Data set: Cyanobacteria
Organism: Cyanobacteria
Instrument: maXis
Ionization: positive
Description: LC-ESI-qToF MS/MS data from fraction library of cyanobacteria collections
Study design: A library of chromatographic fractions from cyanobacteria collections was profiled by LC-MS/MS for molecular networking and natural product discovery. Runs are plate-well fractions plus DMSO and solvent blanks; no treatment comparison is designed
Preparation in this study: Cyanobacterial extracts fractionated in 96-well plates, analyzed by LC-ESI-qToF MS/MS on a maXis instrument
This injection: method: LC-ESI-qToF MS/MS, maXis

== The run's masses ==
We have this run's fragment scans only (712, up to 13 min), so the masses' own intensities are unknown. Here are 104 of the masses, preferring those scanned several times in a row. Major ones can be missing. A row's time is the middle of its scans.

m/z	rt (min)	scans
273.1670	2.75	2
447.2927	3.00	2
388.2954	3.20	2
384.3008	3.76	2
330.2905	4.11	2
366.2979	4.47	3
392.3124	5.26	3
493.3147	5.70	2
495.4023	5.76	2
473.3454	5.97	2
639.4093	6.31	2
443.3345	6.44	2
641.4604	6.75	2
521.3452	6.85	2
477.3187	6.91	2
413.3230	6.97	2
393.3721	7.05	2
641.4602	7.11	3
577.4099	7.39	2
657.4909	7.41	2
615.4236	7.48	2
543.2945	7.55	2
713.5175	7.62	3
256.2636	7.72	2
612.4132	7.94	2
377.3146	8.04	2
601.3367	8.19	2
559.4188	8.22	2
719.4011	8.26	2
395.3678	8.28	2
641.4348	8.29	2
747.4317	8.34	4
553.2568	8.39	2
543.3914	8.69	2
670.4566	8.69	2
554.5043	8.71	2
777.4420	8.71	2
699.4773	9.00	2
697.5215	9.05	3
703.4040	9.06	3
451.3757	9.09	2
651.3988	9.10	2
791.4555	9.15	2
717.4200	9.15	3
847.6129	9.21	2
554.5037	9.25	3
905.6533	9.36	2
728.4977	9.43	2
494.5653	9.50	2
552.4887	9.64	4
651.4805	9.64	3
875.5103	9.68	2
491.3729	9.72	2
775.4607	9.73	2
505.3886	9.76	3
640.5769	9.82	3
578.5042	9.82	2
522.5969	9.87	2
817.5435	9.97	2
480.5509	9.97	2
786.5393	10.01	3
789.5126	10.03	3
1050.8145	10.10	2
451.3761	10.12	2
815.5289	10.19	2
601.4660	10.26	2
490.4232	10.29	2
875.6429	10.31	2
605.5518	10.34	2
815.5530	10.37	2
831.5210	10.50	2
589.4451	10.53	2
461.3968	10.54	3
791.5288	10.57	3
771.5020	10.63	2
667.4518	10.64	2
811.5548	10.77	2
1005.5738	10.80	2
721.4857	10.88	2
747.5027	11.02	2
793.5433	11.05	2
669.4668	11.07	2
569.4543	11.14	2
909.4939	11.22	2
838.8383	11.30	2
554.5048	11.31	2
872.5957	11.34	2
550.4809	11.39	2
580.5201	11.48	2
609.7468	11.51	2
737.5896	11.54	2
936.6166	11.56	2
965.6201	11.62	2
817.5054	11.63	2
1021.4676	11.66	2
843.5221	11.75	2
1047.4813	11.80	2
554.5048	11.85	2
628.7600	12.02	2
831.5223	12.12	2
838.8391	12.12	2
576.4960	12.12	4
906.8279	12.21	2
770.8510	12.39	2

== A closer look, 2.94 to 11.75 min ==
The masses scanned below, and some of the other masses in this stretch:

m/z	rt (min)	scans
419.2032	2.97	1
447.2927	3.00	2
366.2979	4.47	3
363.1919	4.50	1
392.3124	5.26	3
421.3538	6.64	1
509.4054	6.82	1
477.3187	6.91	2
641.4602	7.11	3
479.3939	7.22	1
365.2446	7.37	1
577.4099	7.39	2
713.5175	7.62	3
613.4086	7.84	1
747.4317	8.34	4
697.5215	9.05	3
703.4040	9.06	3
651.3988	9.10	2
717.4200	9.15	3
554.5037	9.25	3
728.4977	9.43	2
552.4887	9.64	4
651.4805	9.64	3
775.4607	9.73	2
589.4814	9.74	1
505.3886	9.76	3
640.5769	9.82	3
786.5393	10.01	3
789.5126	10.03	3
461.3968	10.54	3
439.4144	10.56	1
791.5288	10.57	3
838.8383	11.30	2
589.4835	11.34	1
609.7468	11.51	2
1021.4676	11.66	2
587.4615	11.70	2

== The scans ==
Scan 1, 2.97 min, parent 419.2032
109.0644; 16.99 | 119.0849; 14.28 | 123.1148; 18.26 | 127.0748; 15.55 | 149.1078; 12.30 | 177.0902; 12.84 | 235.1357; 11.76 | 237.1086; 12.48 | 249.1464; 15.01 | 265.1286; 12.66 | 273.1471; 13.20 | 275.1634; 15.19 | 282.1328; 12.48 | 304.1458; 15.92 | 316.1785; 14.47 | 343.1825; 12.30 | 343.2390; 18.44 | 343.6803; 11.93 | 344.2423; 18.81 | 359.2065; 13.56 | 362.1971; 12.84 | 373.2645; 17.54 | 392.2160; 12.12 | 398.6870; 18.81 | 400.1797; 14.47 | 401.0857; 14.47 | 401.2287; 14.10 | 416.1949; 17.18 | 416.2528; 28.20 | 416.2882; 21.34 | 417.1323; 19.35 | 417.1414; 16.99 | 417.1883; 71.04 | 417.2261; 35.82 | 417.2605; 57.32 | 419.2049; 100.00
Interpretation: Ion formula probably C21H32NaO7+. This ion alone may not settle the call.

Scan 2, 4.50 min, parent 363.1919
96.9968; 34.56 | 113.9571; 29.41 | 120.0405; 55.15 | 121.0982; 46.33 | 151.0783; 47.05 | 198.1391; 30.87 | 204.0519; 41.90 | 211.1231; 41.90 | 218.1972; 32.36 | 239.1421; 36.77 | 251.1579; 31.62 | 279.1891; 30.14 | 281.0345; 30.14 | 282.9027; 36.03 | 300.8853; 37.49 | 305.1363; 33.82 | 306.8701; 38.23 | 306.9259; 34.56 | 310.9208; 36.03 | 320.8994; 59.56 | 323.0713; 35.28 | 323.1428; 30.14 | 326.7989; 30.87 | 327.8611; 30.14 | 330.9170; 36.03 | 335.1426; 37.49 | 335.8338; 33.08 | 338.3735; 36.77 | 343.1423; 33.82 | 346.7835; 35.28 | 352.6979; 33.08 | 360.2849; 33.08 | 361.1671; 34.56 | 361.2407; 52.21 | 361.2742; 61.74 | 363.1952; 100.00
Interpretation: Ion formula probably C22H28NaO3+. This ion alone may not settle the call. Much of the strong signal is not assigned to this ion.

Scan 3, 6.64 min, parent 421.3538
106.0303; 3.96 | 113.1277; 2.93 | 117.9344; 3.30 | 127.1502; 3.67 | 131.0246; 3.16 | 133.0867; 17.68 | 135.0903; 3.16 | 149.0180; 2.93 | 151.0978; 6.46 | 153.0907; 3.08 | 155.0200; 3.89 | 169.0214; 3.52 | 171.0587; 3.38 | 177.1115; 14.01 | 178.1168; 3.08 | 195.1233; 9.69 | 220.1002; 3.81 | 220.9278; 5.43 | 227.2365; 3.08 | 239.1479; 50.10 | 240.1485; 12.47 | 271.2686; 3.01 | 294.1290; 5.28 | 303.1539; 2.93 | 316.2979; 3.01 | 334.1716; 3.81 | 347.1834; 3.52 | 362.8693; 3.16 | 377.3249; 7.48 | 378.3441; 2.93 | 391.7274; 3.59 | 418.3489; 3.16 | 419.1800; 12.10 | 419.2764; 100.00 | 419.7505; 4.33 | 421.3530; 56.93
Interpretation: Ion formula probably C23H49O6+. This ion alone may not settle the call.

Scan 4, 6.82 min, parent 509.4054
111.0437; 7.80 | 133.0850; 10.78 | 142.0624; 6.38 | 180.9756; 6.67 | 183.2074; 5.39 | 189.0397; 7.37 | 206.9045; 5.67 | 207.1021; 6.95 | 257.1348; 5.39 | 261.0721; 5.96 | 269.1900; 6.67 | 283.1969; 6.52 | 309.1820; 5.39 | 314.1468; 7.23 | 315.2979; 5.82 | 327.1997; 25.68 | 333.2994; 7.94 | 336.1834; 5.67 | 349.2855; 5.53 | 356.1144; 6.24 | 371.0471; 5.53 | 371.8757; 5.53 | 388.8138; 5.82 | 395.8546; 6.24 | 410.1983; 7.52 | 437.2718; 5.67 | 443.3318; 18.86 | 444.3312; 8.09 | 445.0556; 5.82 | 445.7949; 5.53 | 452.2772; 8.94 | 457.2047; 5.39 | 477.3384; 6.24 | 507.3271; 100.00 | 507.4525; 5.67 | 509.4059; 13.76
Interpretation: Ion formula probably C27H57O8+. This ion alone may not settle the call.

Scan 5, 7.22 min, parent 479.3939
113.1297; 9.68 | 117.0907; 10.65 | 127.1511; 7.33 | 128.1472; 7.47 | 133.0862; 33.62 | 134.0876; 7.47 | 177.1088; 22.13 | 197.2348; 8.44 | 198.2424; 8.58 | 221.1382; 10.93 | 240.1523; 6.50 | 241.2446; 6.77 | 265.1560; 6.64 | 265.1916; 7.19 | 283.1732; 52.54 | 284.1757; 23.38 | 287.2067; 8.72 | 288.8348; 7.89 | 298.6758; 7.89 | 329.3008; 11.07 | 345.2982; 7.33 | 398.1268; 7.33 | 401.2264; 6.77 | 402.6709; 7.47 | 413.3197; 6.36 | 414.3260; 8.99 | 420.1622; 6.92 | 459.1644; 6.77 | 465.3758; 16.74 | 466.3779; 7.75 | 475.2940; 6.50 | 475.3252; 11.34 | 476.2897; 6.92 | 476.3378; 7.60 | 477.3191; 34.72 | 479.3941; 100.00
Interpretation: Ion formula probably C26H55O7+.

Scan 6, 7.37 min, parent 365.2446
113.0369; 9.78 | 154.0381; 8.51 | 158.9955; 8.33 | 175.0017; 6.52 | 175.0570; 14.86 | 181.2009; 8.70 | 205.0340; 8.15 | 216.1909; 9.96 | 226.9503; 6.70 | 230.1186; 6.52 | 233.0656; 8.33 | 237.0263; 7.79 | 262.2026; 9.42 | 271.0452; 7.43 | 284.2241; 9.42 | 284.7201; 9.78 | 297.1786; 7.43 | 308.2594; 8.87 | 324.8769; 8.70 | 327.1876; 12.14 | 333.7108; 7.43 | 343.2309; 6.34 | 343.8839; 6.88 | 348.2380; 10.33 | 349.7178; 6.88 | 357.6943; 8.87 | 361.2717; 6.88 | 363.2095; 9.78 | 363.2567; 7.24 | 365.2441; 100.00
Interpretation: Ion formula probably C23H34NaO2+. This ion alone may not settle the call.

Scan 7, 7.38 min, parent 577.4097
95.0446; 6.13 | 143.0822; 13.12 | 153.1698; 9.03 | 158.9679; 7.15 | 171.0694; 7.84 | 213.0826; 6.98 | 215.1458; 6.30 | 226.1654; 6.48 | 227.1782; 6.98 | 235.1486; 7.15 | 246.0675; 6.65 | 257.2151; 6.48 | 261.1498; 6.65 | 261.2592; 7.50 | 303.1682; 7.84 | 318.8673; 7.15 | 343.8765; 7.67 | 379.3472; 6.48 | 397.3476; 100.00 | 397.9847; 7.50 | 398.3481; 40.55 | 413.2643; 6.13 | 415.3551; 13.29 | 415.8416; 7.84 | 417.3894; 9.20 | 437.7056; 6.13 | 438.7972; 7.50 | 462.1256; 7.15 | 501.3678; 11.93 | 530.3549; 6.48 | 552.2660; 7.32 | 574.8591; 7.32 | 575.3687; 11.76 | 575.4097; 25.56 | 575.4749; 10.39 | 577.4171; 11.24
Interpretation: Assigned product ions: 415.3551 C28H47O2+, 397.3476 C28H45O+, 261.2592 C19H33+, 261.1498 C16H21O3+, 235.1486 C18H19+, 227.1782 C17H23+. Ion formula probably C34H57O7+.

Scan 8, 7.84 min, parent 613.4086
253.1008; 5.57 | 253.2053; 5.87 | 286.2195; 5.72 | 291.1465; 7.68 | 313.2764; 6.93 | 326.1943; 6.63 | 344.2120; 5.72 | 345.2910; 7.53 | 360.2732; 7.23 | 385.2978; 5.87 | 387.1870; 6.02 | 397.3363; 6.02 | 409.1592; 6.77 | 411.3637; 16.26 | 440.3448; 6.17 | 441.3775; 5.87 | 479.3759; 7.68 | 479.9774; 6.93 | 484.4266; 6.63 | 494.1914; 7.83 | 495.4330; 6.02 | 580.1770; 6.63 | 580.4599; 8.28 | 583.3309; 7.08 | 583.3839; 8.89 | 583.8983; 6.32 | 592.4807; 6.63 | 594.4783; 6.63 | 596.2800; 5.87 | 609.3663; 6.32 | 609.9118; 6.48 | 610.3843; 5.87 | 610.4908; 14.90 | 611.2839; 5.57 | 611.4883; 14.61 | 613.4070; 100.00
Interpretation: Ion formula probably C35H58NaO7+. This ion alone may not settle the call.

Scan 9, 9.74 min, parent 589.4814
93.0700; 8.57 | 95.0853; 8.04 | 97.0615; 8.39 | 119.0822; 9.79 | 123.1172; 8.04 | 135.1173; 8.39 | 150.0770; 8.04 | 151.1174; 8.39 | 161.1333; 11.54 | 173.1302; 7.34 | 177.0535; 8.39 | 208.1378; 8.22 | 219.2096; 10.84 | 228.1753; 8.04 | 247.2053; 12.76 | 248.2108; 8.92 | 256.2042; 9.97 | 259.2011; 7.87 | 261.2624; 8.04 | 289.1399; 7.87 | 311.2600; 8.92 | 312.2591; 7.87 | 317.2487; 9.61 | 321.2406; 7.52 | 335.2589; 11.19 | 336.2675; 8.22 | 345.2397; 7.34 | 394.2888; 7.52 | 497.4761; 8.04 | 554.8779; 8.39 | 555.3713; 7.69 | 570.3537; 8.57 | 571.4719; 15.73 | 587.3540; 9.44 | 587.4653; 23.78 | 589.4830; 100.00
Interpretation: Ion formula probably C37H65O5+. Confidence 0.57.

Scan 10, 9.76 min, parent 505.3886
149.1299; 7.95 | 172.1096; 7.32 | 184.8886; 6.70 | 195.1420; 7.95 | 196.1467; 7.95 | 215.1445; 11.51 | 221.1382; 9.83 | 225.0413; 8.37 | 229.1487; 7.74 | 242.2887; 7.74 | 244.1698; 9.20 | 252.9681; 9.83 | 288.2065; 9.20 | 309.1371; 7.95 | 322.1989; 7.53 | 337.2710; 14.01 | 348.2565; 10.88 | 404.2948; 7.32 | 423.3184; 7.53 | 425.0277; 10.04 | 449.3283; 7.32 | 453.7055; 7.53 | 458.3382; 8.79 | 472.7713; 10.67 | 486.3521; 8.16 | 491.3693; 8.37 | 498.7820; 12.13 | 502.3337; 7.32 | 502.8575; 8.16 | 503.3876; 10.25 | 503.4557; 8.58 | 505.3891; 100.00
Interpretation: Ion formula probably C31H53O5+. A better scan would help confirm this.

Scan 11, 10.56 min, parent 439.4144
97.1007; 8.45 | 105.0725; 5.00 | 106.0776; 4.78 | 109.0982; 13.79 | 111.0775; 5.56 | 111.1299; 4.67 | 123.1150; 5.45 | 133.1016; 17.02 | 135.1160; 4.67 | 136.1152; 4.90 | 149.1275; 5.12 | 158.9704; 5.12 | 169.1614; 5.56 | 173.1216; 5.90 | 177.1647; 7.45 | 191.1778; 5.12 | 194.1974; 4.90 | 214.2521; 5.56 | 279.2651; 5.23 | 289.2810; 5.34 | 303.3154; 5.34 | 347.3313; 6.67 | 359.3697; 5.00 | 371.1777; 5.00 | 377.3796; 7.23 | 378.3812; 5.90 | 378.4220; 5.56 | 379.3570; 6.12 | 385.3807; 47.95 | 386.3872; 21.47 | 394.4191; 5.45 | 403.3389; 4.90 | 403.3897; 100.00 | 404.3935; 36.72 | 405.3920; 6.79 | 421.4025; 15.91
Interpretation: Fragment formulas: 403.3897 C28H51O+, 385.3807 C28H49+, 133.1016 C10H13+. Ion formula probably C28H55O3+. Confidence 0.81.

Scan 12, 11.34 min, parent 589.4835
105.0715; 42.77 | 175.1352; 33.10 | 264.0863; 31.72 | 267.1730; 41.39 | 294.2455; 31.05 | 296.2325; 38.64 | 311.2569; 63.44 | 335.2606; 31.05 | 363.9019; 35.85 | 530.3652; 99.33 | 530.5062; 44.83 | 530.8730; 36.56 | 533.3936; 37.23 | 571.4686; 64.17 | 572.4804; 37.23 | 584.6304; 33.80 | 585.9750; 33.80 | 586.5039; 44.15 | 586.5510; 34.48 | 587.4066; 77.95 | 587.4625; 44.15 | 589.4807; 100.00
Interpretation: Ion formula probably C35H66NaO5+. This ion alone may not settle the call.

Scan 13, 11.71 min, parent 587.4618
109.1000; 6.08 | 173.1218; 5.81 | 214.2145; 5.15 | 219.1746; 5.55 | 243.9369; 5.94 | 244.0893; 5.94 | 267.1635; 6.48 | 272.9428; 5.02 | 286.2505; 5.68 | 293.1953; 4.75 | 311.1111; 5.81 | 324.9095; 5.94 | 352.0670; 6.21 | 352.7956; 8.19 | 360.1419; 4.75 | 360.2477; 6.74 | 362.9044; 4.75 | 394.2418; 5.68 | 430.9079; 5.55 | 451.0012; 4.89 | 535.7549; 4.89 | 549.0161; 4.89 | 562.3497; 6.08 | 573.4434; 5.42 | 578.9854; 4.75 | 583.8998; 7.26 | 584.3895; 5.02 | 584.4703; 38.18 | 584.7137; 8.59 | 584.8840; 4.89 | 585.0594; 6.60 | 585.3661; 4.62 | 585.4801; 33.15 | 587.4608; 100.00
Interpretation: Composition C35H64NaO5+; not identified further. This ion alone may not settle the call.

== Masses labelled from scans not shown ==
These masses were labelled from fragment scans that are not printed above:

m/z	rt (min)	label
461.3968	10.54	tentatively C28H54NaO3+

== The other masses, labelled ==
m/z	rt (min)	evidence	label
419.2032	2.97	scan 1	tentatively C21H32NaO7+
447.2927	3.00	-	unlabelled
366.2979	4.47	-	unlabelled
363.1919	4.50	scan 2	tentatively C22H28NaO3+ (the spectrum may be mixed)
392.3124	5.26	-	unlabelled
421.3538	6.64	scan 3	tentatively C23H49O6+
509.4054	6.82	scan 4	tentatively C27H57O8+
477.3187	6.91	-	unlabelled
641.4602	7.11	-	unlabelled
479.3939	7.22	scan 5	tentatively C26H55O7+
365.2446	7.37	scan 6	tentatively C23H34NaO2+
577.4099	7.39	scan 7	tentatively C34H57O7+
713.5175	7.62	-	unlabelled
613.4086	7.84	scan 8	tentatively C35H58NaO7+
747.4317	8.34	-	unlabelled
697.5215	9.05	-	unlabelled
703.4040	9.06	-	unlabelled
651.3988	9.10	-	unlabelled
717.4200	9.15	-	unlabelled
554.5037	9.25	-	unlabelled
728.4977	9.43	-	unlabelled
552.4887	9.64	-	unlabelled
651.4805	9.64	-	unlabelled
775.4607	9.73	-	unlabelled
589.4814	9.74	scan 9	tentatively C37H65O5+
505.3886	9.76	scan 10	tentatively C31H53O5+
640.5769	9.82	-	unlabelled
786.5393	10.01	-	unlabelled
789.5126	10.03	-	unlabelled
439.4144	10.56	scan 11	tentatively C28H55O3+
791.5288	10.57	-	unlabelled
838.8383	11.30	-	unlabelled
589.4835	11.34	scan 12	tentatively C35H66NaO5+
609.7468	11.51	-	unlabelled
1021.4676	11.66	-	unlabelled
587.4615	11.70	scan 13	probably C35H64NaO5+